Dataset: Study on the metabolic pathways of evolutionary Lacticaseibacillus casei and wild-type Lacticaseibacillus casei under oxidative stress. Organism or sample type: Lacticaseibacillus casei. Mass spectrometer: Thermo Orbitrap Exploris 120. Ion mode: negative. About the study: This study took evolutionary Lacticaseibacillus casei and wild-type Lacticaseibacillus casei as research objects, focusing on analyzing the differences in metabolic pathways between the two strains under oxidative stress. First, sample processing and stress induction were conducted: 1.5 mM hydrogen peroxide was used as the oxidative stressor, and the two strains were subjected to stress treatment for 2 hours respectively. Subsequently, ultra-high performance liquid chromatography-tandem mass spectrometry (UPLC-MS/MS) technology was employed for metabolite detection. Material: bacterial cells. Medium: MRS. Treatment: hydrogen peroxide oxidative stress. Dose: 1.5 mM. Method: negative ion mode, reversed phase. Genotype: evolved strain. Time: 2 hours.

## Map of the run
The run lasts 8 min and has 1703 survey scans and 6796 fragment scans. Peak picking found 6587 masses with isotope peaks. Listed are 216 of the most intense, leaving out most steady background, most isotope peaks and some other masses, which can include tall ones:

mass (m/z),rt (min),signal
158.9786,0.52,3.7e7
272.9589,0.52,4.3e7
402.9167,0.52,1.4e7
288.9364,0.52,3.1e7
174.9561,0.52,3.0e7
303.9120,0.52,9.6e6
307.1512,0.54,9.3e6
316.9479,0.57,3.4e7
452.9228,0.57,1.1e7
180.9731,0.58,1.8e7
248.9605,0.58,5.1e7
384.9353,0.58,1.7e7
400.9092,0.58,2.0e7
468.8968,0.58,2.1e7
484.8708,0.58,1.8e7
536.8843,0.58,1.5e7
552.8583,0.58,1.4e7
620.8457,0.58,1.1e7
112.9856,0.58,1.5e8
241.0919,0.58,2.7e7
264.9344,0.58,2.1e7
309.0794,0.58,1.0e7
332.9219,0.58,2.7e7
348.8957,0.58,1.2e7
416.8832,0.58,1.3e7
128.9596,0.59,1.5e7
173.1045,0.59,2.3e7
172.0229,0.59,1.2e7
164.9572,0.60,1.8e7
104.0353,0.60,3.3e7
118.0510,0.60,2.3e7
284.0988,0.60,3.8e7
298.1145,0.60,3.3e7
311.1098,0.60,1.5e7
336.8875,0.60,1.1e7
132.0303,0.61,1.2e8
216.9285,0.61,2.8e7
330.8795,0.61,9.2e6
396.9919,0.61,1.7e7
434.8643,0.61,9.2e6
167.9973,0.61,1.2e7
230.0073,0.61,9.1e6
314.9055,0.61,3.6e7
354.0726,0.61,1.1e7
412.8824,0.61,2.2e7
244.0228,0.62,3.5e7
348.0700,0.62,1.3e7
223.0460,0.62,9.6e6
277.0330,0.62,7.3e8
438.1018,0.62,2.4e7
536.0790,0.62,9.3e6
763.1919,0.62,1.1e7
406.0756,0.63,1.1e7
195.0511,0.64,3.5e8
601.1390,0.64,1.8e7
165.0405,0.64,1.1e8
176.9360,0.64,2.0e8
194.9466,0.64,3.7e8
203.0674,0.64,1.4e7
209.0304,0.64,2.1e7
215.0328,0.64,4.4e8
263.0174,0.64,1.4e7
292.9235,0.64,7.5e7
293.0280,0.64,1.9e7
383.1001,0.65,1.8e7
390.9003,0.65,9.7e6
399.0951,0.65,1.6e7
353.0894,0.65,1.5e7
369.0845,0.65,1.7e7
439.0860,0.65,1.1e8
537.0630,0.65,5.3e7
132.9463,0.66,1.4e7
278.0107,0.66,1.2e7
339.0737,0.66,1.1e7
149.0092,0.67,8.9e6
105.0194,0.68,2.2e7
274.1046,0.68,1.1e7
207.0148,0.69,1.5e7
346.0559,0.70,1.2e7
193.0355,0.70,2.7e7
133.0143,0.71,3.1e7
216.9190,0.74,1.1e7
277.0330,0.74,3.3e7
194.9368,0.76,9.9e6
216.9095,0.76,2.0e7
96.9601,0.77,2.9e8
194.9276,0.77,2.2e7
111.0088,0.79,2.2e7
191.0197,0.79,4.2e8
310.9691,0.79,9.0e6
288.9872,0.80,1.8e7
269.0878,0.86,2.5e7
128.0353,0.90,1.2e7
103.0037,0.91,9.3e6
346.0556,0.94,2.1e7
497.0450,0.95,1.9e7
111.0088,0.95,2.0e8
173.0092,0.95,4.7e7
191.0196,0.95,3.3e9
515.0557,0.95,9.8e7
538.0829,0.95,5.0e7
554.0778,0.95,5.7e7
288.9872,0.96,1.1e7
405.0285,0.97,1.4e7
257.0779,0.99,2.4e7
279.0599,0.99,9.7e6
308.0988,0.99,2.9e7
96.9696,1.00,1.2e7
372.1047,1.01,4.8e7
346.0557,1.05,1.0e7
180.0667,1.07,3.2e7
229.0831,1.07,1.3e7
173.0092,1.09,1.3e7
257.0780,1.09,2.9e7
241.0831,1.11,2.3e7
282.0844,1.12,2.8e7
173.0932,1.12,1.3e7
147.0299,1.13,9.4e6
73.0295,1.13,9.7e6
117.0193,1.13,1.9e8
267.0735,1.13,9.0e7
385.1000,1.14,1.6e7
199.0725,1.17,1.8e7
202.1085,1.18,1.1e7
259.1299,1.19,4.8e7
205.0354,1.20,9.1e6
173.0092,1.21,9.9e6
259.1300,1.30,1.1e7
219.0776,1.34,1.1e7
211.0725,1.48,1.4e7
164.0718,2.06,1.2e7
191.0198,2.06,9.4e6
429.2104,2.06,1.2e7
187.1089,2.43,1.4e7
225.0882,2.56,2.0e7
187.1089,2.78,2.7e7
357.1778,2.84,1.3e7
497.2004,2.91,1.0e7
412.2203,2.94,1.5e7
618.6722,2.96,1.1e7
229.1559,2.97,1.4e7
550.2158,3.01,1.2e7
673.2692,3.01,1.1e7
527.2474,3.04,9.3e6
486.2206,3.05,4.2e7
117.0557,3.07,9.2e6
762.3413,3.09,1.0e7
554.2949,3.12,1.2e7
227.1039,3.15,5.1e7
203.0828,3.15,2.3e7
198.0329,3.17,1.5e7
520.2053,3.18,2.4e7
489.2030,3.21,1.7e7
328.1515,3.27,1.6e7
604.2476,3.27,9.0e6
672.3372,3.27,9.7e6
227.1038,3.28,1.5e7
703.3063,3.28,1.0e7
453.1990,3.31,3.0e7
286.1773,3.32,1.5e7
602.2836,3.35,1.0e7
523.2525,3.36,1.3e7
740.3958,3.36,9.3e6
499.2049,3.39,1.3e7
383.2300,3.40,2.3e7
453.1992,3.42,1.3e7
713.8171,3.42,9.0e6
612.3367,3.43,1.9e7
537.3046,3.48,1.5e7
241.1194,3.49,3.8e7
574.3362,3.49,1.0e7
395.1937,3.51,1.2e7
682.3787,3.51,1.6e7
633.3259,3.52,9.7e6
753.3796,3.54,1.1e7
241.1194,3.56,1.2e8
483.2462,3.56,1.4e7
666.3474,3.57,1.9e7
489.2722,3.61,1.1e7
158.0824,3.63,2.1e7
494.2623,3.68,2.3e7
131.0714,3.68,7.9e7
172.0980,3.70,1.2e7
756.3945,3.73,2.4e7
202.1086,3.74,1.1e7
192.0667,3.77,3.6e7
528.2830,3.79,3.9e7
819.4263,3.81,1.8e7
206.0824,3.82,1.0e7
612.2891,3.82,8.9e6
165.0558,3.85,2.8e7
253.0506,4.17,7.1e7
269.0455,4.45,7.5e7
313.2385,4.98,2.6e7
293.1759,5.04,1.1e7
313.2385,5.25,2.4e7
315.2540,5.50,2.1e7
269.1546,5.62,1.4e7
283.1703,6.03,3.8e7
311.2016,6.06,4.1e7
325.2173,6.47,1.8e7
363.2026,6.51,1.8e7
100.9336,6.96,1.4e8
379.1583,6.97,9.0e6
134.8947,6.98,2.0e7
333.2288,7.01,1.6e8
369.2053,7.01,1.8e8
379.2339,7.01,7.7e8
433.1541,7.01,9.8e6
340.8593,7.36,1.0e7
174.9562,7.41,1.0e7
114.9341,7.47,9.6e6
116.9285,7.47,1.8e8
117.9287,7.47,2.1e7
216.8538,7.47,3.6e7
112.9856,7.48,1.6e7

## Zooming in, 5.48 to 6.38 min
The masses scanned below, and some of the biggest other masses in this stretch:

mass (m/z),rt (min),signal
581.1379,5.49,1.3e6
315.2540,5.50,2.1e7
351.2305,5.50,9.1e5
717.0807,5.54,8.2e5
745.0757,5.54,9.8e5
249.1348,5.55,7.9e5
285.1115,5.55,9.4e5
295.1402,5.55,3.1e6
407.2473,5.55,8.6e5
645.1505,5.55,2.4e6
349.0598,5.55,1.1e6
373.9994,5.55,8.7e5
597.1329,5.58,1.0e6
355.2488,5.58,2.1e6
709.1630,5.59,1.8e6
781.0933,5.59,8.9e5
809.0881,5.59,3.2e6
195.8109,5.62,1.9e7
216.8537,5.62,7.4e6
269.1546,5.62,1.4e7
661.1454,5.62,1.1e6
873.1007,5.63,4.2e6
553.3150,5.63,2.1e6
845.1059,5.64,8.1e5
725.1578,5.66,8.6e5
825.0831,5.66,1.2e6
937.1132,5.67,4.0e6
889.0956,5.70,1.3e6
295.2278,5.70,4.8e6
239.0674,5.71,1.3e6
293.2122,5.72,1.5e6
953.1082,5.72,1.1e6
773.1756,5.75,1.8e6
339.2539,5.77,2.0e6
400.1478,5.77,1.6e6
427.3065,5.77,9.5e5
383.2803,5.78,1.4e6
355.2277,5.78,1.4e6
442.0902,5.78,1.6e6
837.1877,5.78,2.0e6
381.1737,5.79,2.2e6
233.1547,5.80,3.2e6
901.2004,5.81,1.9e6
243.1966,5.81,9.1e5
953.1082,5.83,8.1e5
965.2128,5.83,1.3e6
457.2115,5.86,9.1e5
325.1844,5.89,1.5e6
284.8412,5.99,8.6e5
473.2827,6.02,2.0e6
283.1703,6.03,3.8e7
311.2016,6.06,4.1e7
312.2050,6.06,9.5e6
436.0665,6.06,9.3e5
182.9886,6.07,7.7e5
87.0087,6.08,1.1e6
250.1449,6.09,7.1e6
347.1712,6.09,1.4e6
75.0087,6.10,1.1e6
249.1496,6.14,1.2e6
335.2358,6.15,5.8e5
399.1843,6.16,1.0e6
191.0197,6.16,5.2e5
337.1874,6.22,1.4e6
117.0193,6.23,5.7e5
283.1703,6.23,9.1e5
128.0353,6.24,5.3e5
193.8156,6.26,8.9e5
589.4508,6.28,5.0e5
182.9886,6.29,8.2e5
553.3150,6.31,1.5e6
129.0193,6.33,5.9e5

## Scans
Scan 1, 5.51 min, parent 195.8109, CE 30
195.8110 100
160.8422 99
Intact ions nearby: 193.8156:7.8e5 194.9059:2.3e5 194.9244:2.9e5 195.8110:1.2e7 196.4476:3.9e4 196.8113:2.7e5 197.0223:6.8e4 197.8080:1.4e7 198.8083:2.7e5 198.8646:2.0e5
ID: Reads as inorganic or metal-containing ion.

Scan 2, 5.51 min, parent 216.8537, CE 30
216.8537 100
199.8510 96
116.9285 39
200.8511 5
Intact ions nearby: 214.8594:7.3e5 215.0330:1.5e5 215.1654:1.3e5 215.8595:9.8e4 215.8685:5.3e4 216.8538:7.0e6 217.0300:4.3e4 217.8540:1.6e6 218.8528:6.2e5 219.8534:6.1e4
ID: Reads as inorganic or metal-containing ion.

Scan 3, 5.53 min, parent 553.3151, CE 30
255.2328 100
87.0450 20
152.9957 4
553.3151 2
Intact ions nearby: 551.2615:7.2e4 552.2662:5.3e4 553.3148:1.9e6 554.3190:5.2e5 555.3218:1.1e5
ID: Best ion formula, uncertain: C26H50O10P-.

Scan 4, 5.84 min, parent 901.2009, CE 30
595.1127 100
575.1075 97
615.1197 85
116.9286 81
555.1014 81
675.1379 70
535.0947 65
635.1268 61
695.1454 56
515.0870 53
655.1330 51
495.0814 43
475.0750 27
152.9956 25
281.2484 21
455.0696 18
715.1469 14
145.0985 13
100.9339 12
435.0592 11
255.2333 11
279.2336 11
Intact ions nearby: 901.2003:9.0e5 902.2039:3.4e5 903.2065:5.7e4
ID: Low-mass fragments fit 145.0985 C6H13N2O2-. Formula: undetermined. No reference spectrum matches.

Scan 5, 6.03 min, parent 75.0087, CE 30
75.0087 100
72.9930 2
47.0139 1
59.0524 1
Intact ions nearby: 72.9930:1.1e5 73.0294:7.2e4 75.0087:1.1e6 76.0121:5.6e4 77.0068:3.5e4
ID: Precursor loses CO to 47.0139. Ion C2H3O3-, likely [M-H]- of C2H4O3; structure open.

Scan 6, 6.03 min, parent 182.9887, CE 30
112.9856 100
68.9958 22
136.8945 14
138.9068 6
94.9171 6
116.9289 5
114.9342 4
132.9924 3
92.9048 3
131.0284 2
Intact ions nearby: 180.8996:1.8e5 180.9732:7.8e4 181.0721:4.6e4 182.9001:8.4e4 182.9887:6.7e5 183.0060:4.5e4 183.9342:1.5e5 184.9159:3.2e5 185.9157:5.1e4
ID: Reads as inorganic or metal-containing ion.

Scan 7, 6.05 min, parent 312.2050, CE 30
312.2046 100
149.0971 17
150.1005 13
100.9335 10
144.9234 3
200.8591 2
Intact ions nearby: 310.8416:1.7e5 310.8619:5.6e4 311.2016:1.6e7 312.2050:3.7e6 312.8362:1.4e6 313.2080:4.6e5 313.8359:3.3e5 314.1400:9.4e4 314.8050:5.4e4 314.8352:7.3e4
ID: Best ion formula, uncertain: C21H27O2-. What was isolated is the M+1 isotope of that ion.

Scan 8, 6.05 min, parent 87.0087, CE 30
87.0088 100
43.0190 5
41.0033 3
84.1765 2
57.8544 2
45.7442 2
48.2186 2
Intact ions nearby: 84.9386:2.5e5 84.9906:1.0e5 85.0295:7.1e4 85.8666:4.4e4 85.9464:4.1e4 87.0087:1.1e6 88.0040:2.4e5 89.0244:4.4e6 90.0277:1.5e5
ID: Precursor loses CO2 to 43.0190, CH2O2 to 41.0033. Ion formula C3H3O3-; adduct and structure open.

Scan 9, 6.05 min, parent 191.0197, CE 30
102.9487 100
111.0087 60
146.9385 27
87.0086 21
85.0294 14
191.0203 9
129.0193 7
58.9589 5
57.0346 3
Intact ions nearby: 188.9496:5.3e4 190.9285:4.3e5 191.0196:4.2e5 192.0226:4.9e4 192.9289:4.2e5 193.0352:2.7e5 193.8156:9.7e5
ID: Peaks explained: 129.0193 C5H5O4-, 111.0087 C5H3O3-, 87.0086 C3H3O3-, 85.0294 C4H5O2-. Ion formula C6H7O7-; adduct and structure open. Much of the strong signal is not assigned to this ion. The spectrum may be mixed.

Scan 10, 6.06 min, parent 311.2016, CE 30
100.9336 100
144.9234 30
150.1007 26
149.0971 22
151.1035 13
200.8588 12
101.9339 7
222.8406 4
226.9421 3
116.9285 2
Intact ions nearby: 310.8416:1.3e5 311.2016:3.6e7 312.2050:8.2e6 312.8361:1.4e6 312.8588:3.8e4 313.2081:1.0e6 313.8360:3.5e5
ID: Ion formula C21H27O2-; adduct and structure open. This scan alone may not settle the call. Much of the strong signal is not assigned to this ion.

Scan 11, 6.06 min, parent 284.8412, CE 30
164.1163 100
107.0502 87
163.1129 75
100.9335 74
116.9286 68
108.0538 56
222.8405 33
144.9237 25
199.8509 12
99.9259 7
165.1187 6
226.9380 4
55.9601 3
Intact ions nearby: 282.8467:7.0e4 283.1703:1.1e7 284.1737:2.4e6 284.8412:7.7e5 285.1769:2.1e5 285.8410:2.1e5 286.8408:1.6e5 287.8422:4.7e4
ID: Reads as inorganic or metal-containing ion. This scan alone may not settle the call. The spectrum may be mixed.

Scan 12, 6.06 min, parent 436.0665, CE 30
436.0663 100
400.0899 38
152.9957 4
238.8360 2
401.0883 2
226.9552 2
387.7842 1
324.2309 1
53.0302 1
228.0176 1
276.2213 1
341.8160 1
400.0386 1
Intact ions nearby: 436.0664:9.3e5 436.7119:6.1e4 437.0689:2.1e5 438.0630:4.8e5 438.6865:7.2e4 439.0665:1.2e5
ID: Precursor loses HCl to 400.0899. Formula: undetermined. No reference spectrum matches.

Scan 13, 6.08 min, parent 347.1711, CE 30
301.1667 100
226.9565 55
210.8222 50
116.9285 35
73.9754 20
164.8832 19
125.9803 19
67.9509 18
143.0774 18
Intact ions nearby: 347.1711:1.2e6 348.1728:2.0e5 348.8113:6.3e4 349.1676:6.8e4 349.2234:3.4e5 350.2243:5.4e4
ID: Precursor loses CH2O2 to 301.1667. Ion formula C16H27O8-; adduct and structure open. Much of the strong signal is not assigned to this ion.

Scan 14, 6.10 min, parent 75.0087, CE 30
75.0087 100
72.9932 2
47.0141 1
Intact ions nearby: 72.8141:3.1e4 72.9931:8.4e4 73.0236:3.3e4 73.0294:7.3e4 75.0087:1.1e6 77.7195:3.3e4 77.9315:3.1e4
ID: Precursor loses CO to 47.0141. Ion formula C2H3O3-; adduct and structure open. This scan alone may not settle the call.

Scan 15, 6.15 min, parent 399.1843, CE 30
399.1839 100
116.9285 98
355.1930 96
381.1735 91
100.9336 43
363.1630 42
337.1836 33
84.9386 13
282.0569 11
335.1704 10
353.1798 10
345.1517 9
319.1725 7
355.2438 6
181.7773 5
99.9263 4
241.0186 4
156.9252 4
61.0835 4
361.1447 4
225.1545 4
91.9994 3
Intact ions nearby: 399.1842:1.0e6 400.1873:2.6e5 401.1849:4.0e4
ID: Precursor loses H2O to 381.1735, 2 H2O to 363.1630. Formula: undetermined. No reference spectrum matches.

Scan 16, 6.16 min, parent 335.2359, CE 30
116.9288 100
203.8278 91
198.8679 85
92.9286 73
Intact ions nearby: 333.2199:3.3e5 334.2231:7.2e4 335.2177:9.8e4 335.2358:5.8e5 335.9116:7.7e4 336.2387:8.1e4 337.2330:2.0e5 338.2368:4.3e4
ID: Best ion formula, uncertain: C18H36ClO3-. This scan alone may not settle the call. Much of the strong signal is not assigned to this ion.

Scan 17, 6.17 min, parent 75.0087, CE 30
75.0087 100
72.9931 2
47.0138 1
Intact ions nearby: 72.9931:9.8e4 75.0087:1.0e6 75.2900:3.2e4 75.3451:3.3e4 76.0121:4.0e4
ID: Precursor loses CO to 47.0138. Ion formula C2H3O3-; adduct and structure open. This scan alone may not settle the call.

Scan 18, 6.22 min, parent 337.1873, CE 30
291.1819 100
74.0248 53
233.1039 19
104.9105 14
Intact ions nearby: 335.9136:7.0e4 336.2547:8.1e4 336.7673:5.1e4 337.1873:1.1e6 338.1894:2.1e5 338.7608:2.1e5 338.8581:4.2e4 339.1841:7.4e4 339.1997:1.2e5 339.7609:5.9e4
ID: Precursor loses CH2O2 to 291.1819. Best ion formula, uncertain: C15H29O8-.

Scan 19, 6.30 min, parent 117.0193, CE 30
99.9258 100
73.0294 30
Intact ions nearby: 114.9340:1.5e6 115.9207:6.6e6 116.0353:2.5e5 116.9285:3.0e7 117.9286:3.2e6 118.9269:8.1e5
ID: Ion formula C4H5O4-; adduct and structure open. The spectrum may be mixed.

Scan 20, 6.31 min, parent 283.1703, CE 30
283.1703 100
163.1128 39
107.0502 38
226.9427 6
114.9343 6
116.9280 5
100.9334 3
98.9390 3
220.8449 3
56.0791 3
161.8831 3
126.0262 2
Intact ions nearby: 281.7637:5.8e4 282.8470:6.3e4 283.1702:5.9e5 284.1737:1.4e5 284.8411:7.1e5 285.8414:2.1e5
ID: Low-mass fragments fit 163.1128 C11H15O-, 107.0502 C7H7O-. Tentative formulas, best first: C19H23O2-, score 0.88. If right, neutral C19H24O2, [M-H]-. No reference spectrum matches.

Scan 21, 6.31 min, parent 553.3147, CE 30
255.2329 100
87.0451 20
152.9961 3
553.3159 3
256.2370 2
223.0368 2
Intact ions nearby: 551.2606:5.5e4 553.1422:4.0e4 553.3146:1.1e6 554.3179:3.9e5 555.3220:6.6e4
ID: Best ion formula, uncertain: C26H50O10P-.

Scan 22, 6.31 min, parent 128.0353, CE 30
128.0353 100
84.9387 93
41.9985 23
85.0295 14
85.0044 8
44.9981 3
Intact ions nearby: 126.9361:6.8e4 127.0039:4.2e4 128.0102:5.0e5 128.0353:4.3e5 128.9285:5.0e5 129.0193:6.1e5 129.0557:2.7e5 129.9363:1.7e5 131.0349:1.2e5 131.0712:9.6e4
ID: Ion formula C5H6NO3-; adduct and structure open. The spectrum may be mixed.

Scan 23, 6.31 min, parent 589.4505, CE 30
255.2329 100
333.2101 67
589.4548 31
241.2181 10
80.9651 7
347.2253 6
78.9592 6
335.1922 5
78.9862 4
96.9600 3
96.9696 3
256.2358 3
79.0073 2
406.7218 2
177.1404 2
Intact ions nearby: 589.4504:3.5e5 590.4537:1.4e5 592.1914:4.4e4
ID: Tentative formulas, best first: C35H62N2O3P-, score 0.17; C33H65O6S-, score 0.10. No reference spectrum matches.

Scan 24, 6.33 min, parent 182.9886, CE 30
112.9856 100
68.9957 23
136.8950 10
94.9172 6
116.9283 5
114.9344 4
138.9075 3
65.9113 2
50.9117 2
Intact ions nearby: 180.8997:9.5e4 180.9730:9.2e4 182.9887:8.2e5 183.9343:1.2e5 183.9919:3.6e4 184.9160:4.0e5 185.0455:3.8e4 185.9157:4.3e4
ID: Reads as inorganic or metal-containing ion.

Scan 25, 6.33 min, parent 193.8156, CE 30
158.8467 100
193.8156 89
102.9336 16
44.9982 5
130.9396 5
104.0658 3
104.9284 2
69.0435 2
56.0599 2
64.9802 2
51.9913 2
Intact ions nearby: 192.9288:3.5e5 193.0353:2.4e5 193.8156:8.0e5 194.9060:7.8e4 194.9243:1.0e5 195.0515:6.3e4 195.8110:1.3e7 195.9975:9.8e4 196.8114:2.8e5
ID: Reads as inorganic or metal-containing ion.

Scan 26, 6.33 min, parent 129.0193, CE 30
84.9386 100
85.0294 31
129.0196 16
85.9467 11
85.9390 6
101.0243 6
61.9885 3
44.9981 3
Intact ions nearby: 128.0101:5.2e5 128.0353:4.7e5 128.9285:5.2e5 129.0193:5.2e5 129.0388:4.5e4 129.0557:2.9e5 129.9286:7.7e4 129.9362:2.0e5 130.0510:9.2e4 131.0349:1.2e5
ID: Precursor loses CO2 to 85.0294. Ion C5H5O4-, likely [M-H]- of C5H6O4; structure open. Much of the strong signal is not assigned to this ion. The spectrum may be mixed.

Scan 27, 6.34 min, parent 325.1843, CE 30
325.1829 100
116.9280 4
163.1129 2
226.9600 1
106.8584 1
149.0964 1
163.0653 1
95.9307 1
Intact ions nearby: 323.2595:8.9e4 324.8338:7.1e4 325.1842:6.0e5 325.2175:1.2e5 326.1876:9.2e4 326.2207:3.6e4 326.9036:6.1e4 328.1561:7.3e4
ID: Best ion formula, uncertain: C18H29O3S-. This scan alone may not settle the call.

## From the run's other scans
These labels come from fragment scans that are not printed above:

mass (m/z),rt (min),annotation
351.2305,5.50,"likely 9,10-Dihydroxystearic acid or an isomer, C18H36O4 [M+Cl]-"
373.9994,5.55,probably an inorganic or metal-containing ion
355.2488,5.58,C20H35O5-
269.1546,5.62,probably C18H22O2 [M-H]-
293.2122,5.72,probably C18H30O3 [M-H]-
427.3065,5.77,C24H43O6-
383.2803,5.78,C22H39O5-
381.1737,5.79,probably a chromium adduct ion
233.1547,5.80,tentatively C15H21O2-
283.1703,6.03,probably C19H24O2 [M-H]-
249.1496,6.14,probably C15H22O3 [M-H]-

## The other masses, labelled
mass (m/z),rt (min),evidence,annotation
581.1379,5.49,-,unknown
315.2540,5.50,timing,"probably [M-H]- of the molecule that gives 351.2305 (likely 9,10-Dihydroxystearic acid or an isomer)"
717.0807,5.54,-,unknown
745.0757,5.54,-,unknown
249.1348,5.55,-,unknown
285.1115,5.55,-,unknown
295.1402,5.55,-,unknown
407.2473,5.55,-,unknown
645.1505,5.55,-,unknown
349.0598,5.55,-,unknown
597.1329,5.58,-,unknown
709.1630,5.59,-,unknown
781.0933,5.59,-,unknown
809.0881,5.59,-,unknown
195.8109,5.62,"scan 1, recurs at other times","probably an inorganic or metal-containing ion (perhaps background, or a peak's tail)"
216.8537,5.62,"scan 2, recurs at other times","probably an inorganic or metal-containing ion (perhaps background, or a peak's tail)"
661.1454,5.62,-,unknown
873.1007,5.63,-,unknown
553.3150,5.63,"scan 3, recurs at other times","tentatively C26H50O10P- (perhaps background, or a peak's tail)"
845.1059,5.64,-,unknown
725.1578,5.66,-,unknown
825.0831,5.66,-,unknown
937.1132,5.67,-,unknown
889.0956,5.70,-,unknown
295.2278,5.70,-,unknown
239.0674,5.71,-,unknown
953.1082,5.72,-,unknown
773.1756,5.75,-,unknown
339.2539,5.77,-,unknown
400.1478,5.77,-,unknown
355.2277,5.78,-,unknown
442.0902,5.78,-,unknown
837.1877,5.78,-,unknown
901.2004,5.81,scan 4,unknown
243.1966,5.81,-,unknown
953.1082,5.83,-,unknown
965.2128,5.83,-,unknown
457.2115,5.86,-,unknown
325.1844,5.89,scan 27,tentatively C18H29O3S-
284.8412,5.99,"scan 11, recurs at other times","probably an inorganic or metal-containing ion (perhaps background, or a peak's tail)"
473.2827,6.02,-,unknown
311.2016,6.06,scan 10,probably C21H27O2- (the spectrum may be mixed)
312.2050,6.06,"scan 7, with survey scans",probably an isotope peak of 311.2016
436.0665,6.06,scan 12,unknown
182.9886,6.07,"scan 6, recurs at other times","probably an inorganic or metal-containing ion (perhaps background, or a peak's tail)"
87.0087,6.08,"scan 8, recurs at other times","probably C3H3O3- (perhaps background, or a peak's tail)"
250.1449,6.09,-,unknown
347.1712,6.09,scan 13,probably C16H27O8- (the spectrum may be mixed)
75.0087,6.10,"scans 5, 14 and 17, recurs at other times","probably C2H4O3 [M-H]- (perhaps background, or a peak's tail)"
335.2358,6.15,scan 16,tentatively C18H36ClO3- (the spectrum may be mixed)
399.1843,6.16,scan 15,unknown
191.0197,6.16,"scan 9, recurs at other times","probably C6H7O7- (the spectrum may be mixed) (perhaps background, or a peak's tail)"
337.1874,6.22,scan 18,tentatively C15H29O8-
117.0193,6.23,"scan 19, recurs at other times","probably C4H5O4- (the spectrum may be mixed) (perhaps background, or a peak's tail)"
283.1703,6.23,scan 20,unknown
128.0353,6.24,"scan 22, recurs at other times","probably C5H6NO3- (the spectrum may be mixed) (perhaps background, or a peak's tail)"
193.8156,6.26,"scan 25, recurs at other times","probably an inorganic or metal-containing ion (perhaps background, or a peak's tail)"
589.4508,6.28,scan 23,unknown
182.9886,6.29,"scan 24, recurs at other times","probably an inorganic or metal-containing ion (perhaps background, or a peak's tail)"
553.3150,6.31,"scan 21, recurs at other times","tentatively C26H50O10P- (perhaps background, or a peak's tail)"
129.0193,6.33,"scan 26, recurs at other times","probably C5H6O4 [M-H]- (the spectrum may be mixed) (perhaps background, or a peak's tail)"

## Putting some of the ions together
- At 5.50 min, 2 masses probably come from one molecule, likely 9,10-Dihydroxystearic acid or an isomer (C18H36O4): 351.2305 [M+Cl]- and 315.2540 [M-H]-.